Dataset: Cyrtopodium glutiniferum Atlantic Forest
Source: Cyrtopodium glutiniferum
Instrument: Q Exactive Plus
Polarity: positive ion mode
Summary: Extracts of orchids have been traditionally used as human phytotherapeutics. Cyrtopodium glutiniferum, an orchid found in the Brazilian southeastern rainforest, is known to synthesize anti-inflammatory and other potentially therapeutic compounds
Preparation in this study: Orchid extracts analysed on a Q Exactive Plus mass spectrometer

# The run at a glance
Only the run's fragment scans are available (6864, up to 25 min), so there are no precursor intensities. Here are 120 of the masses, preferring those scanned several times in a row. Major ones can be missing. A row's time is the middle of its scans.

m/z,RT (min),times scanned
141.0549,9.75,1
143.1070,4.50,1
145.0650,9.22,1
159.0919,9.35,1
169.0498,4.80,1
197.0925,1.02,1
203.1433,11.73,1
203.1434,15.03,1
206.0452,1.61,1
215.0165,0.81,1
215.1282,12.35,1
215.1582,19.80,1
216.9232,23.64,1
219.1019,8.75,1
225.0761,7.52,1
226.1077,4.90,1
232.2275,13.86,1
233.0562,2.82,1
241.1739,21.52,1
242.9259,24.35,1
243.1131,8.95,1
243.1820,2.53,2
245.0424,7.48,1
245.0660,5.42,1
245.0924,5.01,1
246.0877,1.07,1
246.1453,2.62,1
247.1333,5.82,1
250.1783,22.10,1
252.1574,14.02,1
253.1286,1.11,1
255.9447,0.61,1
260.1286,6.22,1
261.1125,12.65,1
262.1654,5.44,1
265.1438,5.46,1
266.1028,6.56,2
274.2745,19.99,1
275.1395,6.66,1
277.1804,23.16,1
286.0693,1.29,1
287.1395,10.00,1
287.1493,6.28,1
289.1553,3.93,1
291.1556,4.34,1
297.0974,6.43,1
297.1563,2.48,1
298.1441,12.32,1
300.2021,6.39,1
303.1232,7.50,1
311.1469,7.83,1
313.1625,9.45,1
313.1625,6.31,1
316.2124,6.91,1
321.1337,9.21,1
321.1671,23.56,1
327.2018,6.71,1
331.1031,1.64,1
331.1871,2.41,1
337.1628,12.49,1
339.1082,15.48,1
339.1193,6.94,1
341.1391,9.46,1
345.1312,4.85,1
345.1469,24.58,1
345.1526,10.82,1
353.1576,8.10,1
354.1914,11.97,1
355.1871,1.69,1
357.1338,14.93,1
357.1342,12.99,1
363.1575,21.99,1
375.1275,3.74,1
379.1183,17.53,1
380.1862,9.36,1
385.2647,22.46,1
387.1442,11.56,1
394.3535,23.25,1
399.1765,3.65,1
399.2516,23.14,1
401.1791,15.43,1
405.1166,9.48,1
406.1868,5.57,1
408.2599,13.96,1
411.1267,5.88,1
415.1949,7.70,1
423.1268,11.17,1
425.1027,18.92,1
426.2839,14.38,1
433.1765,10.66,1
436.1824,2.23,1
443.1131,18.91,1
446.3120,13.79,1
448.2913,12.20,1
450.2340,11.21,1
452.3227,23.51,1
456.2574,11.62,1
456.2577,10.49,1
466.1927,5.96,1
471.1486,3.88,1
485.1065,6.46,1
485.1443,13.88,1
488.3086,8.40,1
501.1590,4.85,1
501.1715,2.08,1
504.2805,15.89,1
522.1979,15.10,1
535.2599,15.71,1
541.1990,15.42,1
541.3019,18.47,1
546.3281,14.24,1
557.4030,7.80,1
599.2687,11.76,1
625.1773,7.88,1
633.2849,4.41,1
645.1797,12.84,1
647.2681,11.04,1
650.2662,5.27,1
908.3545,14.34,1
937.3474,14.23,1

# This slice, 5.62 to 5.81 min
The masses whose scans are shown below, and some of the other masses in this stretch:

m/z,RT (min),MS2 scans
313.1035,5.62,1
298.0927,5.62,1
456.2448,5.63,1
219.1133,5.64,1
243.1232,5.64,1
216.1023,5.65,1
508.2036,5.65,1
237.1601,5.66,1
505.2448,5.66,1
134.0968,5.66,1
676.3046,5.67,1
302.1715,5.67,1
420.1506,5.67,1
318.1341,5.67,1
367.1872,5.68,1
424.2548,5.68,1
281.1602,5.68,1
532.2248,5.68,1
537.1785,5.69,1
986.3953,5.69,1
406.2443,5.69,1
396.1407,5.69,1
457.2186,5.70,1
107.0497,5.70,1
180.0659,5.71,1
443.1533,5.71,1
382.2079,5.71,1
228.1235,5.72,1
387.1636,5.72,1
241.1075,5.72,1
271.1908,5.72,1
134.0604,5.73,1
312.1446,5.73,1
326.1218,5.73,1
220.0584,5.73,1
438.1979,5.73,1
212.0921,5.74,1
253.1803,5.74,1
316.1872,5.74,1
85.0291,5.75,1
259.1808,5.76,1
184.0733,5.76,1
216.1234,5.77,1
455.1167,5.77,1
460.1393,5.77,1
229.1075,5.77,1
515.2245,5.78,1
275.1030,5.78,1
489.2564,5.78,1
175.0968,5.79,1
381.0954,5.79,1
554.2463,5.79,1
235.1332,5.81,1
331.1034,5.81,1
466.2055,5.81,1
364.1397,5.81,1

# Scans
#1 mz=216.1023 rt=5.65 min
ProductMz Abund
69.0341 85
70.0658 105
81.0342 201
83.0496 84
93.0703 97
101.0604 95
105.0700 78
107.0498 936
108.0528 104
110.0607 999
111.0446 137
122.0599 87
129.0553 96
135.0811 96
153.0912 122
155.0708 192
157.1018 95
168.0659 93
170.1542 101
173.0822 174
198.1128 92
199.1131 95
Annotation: Ion C13H14NO2+, likely [M+H]+ of C13H13NO2; structure open.
Peaks:
- m/z 69.0341 C4H5O+
- m/z 70.0658 C4H8N+
- m/z 81.0342 C5H5O+
- m/z 83.0496 C5H7O+
- m/z 93.0703 C7H9+
- m/z 101.0604 C5H9O2+
- m/z 105.0700 C8H9+
- m/z 107.0498 C7H7O+
- m/z 110.0607 C6H8NO+
- m/z 111.0446 C6H7O2+
- m/z 122.0599 C7H8NO+ (loss of C6H6O)
- m/z 135.0811 C9H11O+ (loss of C4H3NO)
- m/z 157.1018 C12H13+ (loss of CHNO2)

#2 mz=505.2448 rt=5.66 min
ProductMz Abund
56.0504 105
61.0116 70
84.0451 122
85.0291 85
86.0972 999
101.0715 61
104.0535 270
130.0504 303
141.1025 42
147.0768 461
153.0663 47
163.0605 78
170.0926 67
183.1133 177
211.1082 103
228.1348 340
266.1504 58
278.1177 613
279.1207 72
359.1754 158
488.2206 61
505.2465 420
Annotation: Ion C20H37N6O7S+, likely [M+H]+ of C20H36N6O7S; structure open.
Peaks:
- m/z 56.0504 C3H6N+
- m/z 61.0116 C2H5S+
- m/z 84.0451 C4H6NO+
- m/z 85.0291 C4H5O2+
- m/z 86.0972 C5H12N+
- m/z 101.0715 C4H9N2O+
- m/z 104.0535 C4H10NS+
- m/z 130.0504 C5H8NO3+
- m/z 141.1025 C7H13N2O+
- m/z 147.0768 C5H11N2O3+
- m/z 153.0663 C7H9N2O2+
- m/z 163.0605 C6H11O5+
- m/z 170.0926 C7H12N3O2+
- m/z 183.1133 C9H15N2O2+
- m/z 211.1082 C10H15N2O3+
- m/z 228.1348 C10H18N3O3+
- m/z 266.1504 C13H20N3O3+
- m/z 278.1177 C10H20N3O4S+
- m/z 488.2206 C20H34N5O7S+ (loss of NH3)
- m/z 505.2465 precursor
Structure candidates for C20H36N6O7S [M+H]+, most likely first:
- CSCCC(NC(=O)C(CC(N)=O)NC(=O)C(N)CC(C)C)C(=O)NC(CCC(N)=O)C(=O)O (in silico): 0.16
- none of these: 0.84

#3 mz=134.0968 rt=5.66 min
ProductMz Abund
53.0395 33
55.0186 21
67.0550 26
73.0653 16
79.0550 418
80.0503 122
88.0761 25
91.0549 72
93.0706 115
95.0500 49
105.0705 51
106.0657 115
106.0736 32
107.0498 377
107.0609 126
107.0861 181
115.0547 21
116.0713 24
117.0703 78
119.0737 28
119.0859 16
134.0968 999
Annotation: Ion formula C9H12N+; adduct and structure open. Possibly formed in the source.
Peaks:
- m/z 53.0395 C4H5+ (loss of C5H7N)
- m/z 67.0550 C5H7+ (loss of C4H5N)
- m/z 79.0550 C6H7+ (loss of C3H5N)
- m/z 80.0503 C5H6N+ (loss of C4H6)
- m/z 91.0549 C7H7+ (loss of C2H5N)
- m/z 93.0706 C7H9+ (loss of C2H3N)
- m/z 105.0705 C8H9+ (loss of CH3N)
- m/z 106.0657 C7H8N+ (loss of C2H4)
- m/z 107.0861 C8H11+ (loss of HCN)
- m/z 117.0703 C9H9+ (loss of NH3)
- m/z 134.0968 precursor

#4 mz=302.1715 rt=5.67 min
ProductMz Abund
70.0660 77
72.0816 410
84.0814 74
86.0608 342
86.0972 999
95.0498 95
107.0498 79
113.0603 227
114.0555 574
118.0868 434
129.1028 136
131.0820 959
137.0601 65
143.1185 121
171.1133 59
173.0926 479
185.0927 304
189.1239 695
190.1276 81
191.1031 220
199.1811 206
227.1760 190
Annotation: Ion C13H24N3O5+, likely [M+H]+ of C13H23N3O5; structure open.
Peaks:
- m/z 70.0660 C4H8N+
- m/z 72.0816 C4H10N+
- m/z 84.0814 C5H10N+
- m/z 86.0608 C4H8NO+
- m/z 86.0972 C5H12N+
- m/z 95.0498 C6H7O+
- m/z 107.0498 C7H7O+
- m/z 113.0603 C6H9O2+
- m/z 114.0555 C5H8NO2+
- m/z 118.0868 C5H12NO2+
- m/z 129.1028 C6H13N2O+
- m/z 131.0820 C5H11N2O2+
- m/z 137.0601 C8H9O2+
- m/z 143.1185 C7H15N2O+
- m/z 171.1133 C8H15N2O2+
- m/z 173.0926 C7H13N2O3+
- m/z 185.0927 C8H13N2O3+
- m/z 189.1239 C8H17N2O3+
- m/z 191.1031 C7H15N2O4+
- m/z 199.1811 C11H23N2O+
- m/z 227.1760 C12H23N2O2+ (loss of CHNO3)

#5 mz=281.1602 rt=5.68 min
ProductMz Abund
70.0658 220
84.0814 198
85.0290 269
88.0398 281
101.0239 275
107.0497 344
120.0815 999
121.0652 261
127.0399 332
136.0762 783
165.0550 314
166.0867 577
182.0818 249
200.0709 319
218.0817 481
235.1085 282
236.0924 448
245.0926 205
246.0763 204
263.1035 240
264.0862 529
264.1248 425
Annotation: By mass alone: 136.0762 C8H10NO+, 120.0815 C8H10N+, 88.0398 C3H6NO2+, 84.0814 C5H10N+, 70.0658 C4H8N+. Possible markers: 136.0762 (tyrosine immonium), 120.0815 (phenylalanine immonium), 84.0814 (lysine or pipecolate immonium). Formula: undetermined. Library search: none.

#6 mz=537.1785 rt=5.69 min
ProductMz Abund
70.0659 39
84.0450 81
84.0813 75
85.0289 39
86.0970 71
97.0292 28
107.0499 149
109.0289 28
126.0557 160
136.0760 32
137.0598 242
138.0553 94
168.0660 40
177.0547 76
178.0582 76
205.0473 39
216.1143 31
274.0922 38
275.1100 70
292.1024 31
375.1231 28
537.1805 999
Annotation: By mass alone: 168.0660 C8H10NO3+, 138.0553 C7H8NO2+, 136.0760 C8H10NO+, 126.0557 C6H8NO2+, 109.0289 C6H5O2+, 107.0499 C7H7O+, 97.0292 C5H5O2+, 86.0970 C5H12N+, 85.0289 C4H5O2+, 84.0813 C5H10N+, 84.0450 C4H6NO+, 70.0659 C4H8N+. Possible markers: 86.0970 (leucine or isoleucine immonium), 84.0813 (lysine or pipecolate immonium), 84.0450 (glutamate or glutamine fragment). Formula: undetermined. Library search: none.

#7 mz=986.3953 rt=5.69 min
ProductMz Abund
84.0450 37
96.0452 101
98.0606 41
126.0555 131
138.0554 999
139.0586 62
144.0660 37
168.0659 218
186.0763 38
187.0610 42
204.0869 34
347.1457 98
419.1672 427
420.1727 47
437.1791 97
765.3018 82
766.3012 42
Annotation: By mass alone: 168.0659 C8H10NO3+, 138.0554 C7H8NO2+, 126.0555 C6H8NO2+, 96.0452 C5H6NO+. Formula: undetermined. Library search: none.

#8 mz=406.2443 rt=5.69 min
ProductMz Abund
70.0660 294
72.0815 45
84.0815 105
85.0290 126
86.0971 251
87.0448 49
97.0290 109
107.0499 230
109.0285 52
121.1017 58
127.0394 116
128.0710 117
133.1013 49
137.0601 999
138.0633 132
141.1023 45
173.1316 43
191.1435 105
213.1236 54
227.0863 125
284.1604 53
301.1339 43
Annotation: Tentative composition C19H36NO8+.
Peaks:
- m/z 85.0290 C4H5O2+
- m/z 87.0448 C4H7O2+
- m/z 97.0290 C5H5O2+
- m/z 107.0499 C7H7O+
- m/z 109.0285 C6H5O2+
- m/z 121.1017 C9H13+
- m/z 127.0394 C6H7O3+
- m/z 133.1013 C10H13+
- m/z 137.0601 C8H9O2+
- m/z 191.1435 C13H19O+

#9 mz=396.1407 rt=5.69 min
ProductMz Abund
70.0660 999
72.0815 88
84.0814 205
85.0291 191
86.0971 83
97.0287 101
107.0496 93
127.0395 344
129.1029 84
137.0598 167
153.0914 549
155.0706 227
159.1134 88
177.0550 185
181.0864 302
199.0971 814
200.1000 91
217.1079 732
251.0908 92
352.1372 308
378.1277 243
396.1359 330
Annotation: Candidate ion formulas, none certain: C17H22N3O8+ 0.68. The first would be C17H21N3O8 as [M+H]+. If C17H22N3O8+: fragments: 217.1079 C10H17O5+, 199.0971 C10H15O4+, 181.0864 C10H13O3+, 177.0550 C10H9O3+, 159.1134 C7H15N2O2+, 155.0706 C8H11O3+, 153.0914 C9H13O2+, 137.0598 C8H9O2+, 129.1029 C6H13N2O+, 127.0395 C6H7O3+, 107.0496 C7H7O+, 97.0287 C5H5O2+, 86.0971 C5H12N+, 85.0291 C4H5O2+, 84.0814 C5H10N+, 72.0815 C4H10N+, 70.0660 C4H8N+. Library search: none.

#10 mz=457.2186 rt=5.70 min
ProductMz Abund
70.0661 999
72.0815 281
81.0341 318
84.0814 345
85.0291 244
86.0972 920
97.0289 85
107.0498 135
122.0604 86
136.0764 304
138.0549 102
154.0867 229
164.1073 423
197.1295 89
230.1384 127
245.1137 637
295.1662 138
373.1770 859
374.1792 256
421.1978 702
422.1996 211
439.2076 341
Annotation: Ion C21H33N2O9+, likely [M+H]+ of C21H32N2O9; structure open. Class: Carboxylic acids and derivatives.
Peaks:
- m/z 70.0661 C4H8N+
- m/z 72.0815 C4H10N+
- m/z 81.0341 C5H5O+
- m/z 84.0814 C5H10N+
- m/z 85.0291 C4H5O2+
- m/z 86.0972 C5H12N+
- m/z 97.0289 C5H5O2+
- m/z 107.0498 C7H7O+
- m/z 122.0604 C7H8NO+
- m/z 136.0764 C8H10NO+
- m/z 138.0549 C7H8NO2+
- m/z 154.0867 C8H12NO2+
- m/z 164.1073 C10H14NO+
- m/z 197.1295 C10H17N2O2+
- m/z 245.1137 C10H17N2O5+
- m/z 295.1662 C15H23N2O4+
- m/z 373.1770 C20H25N2O5+

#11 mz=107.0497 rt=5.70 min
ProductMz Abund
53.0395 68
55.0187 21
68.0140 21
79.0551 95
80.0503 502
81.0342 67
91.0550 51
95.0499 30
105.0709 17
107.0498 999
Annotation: Ion formula C7H7O+; adduct and structure open.

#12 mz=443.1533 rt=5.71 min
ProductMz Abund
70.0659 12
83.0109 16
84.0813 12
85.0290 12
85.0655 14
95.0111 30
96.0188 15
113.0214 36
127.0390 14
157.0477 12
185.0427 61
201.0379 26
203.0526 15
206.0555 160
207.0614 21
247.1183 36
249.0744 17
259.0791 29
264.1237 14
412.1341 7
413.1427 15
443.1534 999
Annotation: Ion C18H28NaO11+, likely [M+Na]+ of C18H28O11; structure open.
Peaks:
- m/z 83.0109 C2H4NaO2+
- m/z 85.0290 C4H5O2+
- m/z 85.0655 C5H9O+
- m/z 95.0111 C3H4NaO2+
- m/z 113.0214 C3H6NaO3+
- m/z 127.0390 C6H7O3+
- m/z 157.0477 C5H10NaO4+
- m/z 185.0427 C6H10NaO5+
- m/z 201.0379 C6H10NaO6+
- m/z 206.0555 C9H11NaO4+•
- m/z 247.1183 C11H19O6+
- m/z 249.0744 C11H14NaO5+
- m/z 443.1534 precursor

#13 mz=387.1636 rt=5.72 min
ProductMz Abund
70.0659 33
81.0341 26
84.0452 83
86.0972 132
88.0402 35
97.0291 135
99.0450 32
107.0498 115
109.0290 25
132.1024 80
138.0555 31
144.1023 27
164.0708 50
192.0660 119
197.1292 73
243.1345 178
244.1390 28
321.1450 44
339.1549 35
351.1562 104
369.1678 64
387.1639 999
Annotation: By mass alone: 144.1023 C7H14NO2+, 138.0555 C7H8NO2+, 132.1024 C6H14NO2+, 109.0290 C6H5O2+, 107.0498 C7H7O+, 99.0450 C5H7O2+, 97.0291 C5H5O2+, 88.0402 C3H6NO2+, 86.0972 C5H12N+, 84.0452 C4H6NO+, 81.0341 C5H5O+, 70.0659 C4H8N+. Possible markers: 86.0972 (leucine or isoleucine immonium), 84.0452 (glutamate or glutamine fragment), 70.0659 (proline immonium). Formula: undetermined. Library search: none.

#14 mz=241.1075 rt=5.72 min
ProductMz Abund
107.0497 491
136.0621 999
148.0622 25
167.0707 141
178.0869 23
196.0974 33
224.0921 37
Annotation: Ion formula C12H17O5+; adduct and structure open. This scan alone may not settle the call. Much of the strong signal is not assigned to this ion.

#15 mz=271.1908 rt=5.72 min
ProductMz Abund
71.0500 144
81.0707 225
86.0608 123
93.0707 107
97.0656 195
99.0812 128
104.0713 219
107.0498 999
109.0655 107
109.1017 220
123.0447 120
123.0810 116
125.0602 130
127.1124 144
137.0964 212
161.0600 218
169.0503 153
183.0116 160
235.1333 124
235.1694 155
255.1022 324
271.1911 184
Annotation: Ion C15H27O4+, likely [M+H]+ of C15H26O4; structure open.
Peaks:
- m/z 71.0500 C4H7O+
- m/z 81.0707 C6H9+
- m/z 93.0707 C7H9+
- m/z 97.0656 C6H9O+
- m/z 99.0812 C6H11O+
- m/z 107.0498 C7H7O+
- m/z 109.0655 C7H9O+
- m/z 109.1017 C8H13+
- m/z 123.0447 C7H7O2+
- m/z 123.0810 C8H11O+
- m/z 125.0602 C7H9O2+
- m/z 127.1124 C8H15O+
- m/z 137.0964 C9H13O+
- m/z 271.1911 precursor

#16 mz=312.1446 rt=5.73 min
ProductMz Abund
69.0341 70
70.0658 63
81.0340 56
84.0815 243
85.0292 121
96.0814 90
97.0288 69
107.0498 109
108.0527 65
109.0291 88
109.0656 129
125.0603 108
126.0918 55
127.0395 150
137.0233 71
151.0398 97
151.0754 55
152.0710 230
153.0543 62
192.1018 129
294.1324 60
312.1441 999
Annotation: Ion formula C15H22NO6+; adduct and structure open.
Peaks:
- m/z 69.0341 C4H5O+
- m/z 70.0658 C4H8N+
- m/z 81.0340 C5H5O+
- m/z 84.0815 C5H10N+
- m/z 85.0292 C4H5O2+
- m/z 96.0814 C6H10N+
- m/z 97.0288 C5H5O2+
- m/z 107.0498 C7H7O+
- m/z 109.0291 C6H5O2+
- m/z 109.0656 C7H9O+
- m/z 125.0603 C7H9O2+
- m/z 126.0918 C7H12NO+
- m/z 127.0395 C6H7O3+
- m/z 137.0233 C7H5O3+
- m/z 151.0398 C8H7O3+
- m/z 151.0754 C9H11O2+
- m/z 152.0710 C8H10NO2+
- m/z 312.1441 precursor

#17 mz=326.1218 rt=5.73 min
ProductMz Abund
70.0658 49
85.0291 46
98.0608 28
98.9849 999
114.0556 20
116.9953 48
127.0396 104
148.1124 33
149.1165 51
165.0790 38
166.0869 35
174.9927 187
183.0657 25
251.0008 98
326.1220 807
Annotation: Tentative composition C13H21NNaO7+. This ion alone may not settle the call.
Peaks:
- m/z 70.0658 C4H8N+
- m/z 85.0291 C4H5O2+
- m/z 127.0396 C6H7O3+
- m/z 326.1220 precursor

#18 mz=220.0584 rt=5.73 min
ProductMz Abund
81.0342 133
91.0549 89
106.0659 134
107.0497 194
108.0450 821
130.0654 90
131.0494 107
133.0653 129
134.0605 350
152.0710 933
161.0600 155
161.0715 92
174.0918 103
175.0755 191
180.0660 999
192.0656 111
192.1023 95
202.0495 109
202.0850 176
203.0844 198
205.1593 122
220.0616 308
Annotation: Ion C11H10NO4+, likely [M+H]+ of C11H9NO4; structure open.
Peaks:
- m/z 81.0342 C5H5O+
- m/z 91.0549 C7H7+
- m/z 106.0659 C7H8N+
- m/z 107.0497 C7H7O+
- m/z 108.0450 C6H6NO+
- m/z 130.0654 C9H8N+ (loss of C2H2O4)
- m/z 131.0494 C9H7O+ (loss of C2H3NO3)
- m/z 133.0653 C9H9O+ (loss of C2HNO3)
- m/z 134.0605 C8H8NO+ (loss of C3H2O3)
- m/z 161.0600 C10H9O2+ (loss of CHNO2)
- m/z 192.0656 C10H10NO3+ (loss of CO)
- m/z 220.0616 precursor

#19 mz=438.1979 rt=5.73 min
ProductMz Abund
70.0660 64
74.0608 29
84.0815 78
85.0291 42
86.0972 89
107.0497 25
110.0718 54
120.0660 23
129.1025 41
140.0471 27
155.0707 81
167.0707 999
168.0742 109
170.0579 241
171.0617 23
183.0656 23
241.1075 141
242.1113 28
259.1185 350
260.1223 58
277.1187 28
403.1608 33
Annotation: Elutes with scan 12, and together they fit one molecule, C18H28O11, as [M+Na]+ there and [M+NH4]+ here. The ion is then C18H32NO11+.
Peaks:
- m/z 85.0291 C4H5O2+
- m/z 155.0707 C8H11O3+
- m/z 167.0707 C9H11O3+
- m/z 170.0579 C8H10O4+•
- m/z 241.1075 C12H17O5+
- m/z 259.1185 C12H19O6+
Structure candidates for C18H28O11 [M+NH4]+, most likely first:
- COc1cc(CO)cc(OC)c1OC(CO)COC1OC(CO)C(O)C(O)C1O (in silico): 0.12
- none of these: 0.88

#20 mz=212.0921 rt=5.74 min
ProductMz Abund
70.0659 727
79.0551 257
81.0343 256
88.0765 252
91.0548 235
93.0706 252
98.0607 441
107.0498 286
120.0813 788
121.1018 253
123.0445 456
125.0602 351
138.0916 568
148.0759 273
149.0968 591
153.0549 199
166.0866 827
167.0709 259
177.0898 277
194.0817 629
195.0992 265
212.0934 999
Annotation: Ion C10H14NO4+, likely [M+H]+ of C10H13NO4; structure open.
Peaks:
- m/z 70.0659 C4H8N+
- m/z 79.0551 C6H7+
- m/z 81.0343 C5H5O+
- m/z 88.0765 C4H10NO+
- m/z 91.0548 C7H7+
- m/z 93.0706 C7H9+
- m/z 98.0607 C5H8NO+
- m/z 107.0498 C7H7O+
- m/z 120.0813 C8H10N+ (loss of C2H4O4)
- m/z 121.1018 C9H13+ (loss of CHNO4)
- m/z 123.0445 C7H7O2+ (loss of C3H7NO2)
- m/z 125.0602 C7H9O2+ (loss of C3H5NO2)
- m/z 138.0916 C8H12NO+ (loss of C2H2O3)
- m/z 148.0759 C9H10NO+ (loss of CH2O2 + H2O)
- m/z 153.0549 C8H9O3+ (loss of C2H5NO)
- m/z 166.0866 C9H12NO2+ (loss of CH2O2)
- m/z 167.0709 C9H11O3+ (loss of CH3NO)
- m/z 194.0817 C10H12NO3+ (loss of H2O)
- m/z 212.0934 precursor

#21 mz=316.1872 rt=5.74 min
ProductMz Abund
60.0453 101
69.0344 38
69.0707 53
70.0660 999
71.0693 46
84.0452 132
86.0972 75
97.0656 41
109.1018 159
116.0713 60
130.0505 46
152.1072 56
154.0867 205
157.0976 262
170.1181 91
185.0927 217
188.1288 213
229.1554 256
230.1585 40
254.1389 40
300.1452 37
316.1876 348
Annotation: [M+H]+ of C14H25N3O5; a weak lead is Ser-Pro-Ile, CCC(C)C(NC(=O)C1CCCN1C(=O)C(N)CO)C(=O)O or something close to it.
Peaks:
- m/z 60.0453 C2H6NO+
- m/z 69.0707 C5H9+
- m/z 70.0660 C4H8N+
- m/z 84.0452 C4H6NO+
- m/z 86.0972 C5H12N+
- m/z 97.0656 C6H9O+
- m/z 109.1018 C8H13+
- m/z 116.0713 C5H10NO2+
- m/z 130.0505 C5H8NO3+
- m/z 152.1072 C9H14NO+
- m/z 154.0867 C8H12NO2+
- m/z 157.0976 C7H13N2O2+
- m/z 170.1181 C9H16NO2+
- m/z 185.0927 C8H13N2O3+
- m/z 188.1288 C9H18NO3+
- m/z 229.1554 C11H21N2O3+ (loss of C3H5NO2)
- m/z 316.1876 precursor

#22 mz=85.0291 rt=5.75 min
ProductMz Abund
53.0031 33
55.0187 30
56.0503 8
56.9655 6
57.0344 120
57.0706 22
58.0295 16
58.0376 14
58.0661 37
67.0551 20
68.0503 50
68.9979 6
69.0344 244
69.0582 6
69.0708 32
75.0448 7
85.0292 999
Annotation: Tentative composition C4H5O2+.

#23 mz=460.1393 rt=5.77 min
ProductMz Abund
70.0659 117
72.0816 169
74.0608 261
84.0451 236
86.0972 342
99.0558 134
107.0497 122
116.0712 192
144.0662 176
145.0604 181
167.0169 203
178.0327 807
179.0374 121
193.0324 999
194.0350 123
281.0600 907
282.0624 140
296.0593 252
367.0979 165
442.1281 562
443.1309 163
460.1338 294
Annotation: Best formula C19H18FN7O6 as [M+H]+; not identified further.
Peaks:
- m/z 70.0659 C4H8N+
- m/z 72.0816 C4H10N+
- m/z 74.0608 C3H8NO+
- m/z 84.0451 C4H6NO+
- m/z 86.0972 C5H12N+
- m/z 99.0558 C4H7N2O+
- m/z 107.0497 C7H7O+
- m/z 116.0712 C5H10NO2+
- m/z 144.0662 C6H10NO3+
- m/z 281.0600 C13H6FN6O+
- m/z 296.0593 C14H7FN5O2+
- m/z 367.0979 C17H12FN6O3+ (loss of C2H7NO3)
- m/z 442.1281 C19H17FN7O5+ (loss of H2O)

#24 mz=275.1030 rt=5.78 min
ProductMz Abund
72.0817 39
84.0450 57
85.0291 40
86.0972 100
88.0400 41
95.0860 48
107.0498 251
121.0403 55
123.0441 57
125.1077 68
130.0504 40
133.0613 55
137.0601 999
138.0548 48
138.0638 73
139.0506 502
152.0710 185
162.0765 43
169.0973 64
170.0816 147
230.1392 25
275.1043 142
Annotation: Ion C14H15N2O4+, likely [M+H]+ of C14H14N2O4; structure open.
Peaks:
- m/z 84.0450 C4H6NO+
- m/z 85.0291 C4H5O2+
- m/z 88.0400 C3H6NO2+
- m/z 95.0860 C7H11+
- m/z 107.0498 C7H7O+
- m/z 121.0403 C6H5N2O+
- m/z 123.0441 C7H7O2+
- m/z 130.0504 C5H8NO3+
- m/z 133.0613 C4H9N2O3+
- m/z 137.0601 C8H9O2+
- m/z 138.0548 C7H8NO2+
- m/z 139.0506 C6H7N2O2+
- m/z 152.0710 C8H10NO2+
- m/z 170.0816 C8H12NO3+
- m/z 275.1043 precursor

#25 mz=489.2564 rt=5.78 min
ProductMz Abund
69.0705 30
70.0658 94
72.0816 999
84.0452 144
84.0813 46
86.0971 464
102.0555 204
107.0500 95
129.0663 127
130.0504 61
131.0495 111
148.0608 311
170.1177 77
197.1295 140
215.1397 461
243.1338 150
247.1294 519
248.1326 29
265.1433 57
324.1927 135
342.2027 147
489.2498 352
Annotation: Ion C21H37N4O9+, likely [M+H]+ of C21H36N4O9; structure open.
Peaks:
- m/z 70.0658 C4H8N+
- m/z 72.0816 C4H10N+
- m/z 84.0452 C4H6NO+
- m/z 84.0813 C5H10N+
- m/z 86.0971 C5H12N+
- m/z 102.0555 C4H8NO2+
- m/z 107.0500 C7H7O+
- m/z 129.0663 C5H9N2O2+
- m/z 130.0504 C5H8NO3+
- m/z 131.0495 C9H7O+
- m/z 148.0608 C5H10NO4+
- m/z 170.1177 C9H16NO2+
- m/z 197.1295 C10H17N2O2+
- m/z 215.1397 C10H19N2O3+
- m/z 247.1294 C10H19N2O5+
- m/z 324.1927 C16H26N3O4+
Structure candidates for C21H36N4O9 [M+H]+, most likely first:
- CC(C)CC(NC(=O)C(N)CCC(=O)O)C(=O)NC(C(=O)NC(CCC(=O)O)C(=O)O)C(C)C (in silico): 0.06
- CCC(C)C(NC(=O)C(N)CCC(=O)O)C(=O)NC(C(=O)NC(CCC(=O)O)C(=O)O)C(C)C (in silico): 0.04
- none of these: 0.90

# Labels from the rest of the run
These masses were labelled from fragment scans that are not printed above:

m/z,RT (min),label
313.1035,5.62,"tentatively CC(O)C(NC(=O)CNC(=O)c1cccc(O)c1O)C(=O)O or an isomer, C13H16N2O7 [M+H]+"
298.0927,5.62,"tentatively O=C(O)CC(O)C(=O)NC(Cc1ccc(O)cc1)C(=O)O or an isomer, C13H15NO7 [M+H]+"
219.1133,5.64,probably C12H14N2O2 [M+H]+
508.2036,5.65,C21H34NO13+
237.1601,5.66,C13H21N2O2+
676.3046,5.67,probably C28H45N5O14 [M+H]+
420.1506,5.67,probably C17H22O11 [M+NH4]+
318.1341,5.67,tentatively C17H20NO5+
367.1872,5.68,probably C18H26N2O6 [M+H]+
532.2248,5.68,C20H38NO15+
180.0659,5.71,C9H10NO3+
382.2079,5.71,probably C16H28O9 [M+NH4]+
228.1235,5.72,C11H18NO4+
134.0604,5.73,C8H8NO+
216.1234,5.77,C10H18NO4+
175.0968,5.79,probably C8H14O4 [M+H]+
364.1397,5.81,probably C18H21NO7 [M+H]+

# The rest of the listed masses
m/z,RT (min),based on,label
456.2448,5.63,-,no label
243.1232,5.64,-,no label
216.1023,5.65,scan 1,probably C13H13NO2 [M+H]+
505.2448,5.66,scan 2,probably C20H36N6O7S [M+H]+
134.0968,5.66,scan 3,C9H12N+
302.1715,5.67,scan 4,probably C13H23N3O5 [M+H]+
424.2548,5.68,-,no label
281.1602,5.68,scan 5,no label
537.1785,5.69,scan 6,no label
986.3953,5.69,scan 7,no label
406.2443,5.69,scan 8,tentatively C19H36NO8+
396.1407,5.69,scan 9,no label
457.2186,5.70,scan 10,probably C21H32N2O9 [M+H]+
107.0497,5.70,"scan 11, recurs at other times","probably C7H7O+ (perhaps background, or a peak's tail)"
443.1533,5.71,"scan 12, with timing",probably [M+Na]+ of the molecule that gives 438.1979 (C18H28O11)
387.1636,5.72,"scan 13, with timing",probably [M+Na]+ of the molecule that gives 382.2079 (C16H28O9)
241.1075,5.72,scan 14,probably C12H17O5+ (the spectrum may be mixed)
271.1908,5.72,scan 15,probably C15H26O4 [M+H]+
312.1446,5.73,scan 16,C15H22NO6+
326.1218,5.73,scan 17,tentatively C13H21NNaO7+
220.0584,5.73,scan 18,probably C11H9NO4 [M+H]+
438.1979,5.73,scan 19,probably C18H28O11 [M+NH4]+
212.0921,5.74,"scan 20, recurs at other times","probably C10H13NO4 [M+H]+ (perhaps background, or a peak's tail)"
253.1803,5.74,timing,probably [M+H-H2O]+ of the molecule that gives 271.1908 (C15H26O4)
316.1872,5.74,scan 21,"tentatively Ser-Pro-Ile or an isomer, C14H25N3O5 [M+H]+"
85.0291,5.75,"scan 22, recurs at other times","tentatively C4H5O2+ (perhaps background, or a peak's tail)"
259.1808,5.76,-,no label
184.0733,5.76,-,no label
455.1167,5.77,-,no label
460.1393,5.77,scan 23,probably C19H18FN7O6 [M+H]+
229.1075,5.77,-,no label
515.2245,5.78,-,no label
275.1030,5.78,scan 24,probably C14H14N2O4 [M+H]+
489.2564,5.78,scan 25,probably C21H36N4O9 [M+H]+
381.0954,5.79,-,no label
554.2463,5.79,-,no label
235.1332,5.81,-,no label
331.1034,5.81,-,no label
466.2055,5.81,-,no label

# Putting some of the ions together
- At 5.71 min, 2 masses probably come from one molecule, C16H28O9: 382.2079 [M+NH4]+ and 387.1636 [M+Na]+.
- At 5.72 min, 2 masses probably come from one molecule, C15H26O4: 271.1908 [M+H]+ and 253.1803 [M+H-H2O]+.
- At 5.73 min, 2 masses probably come from one molecule, C18H28O11: 438.1979 [M+NH4]+ and 443.1533 [M+Na]+.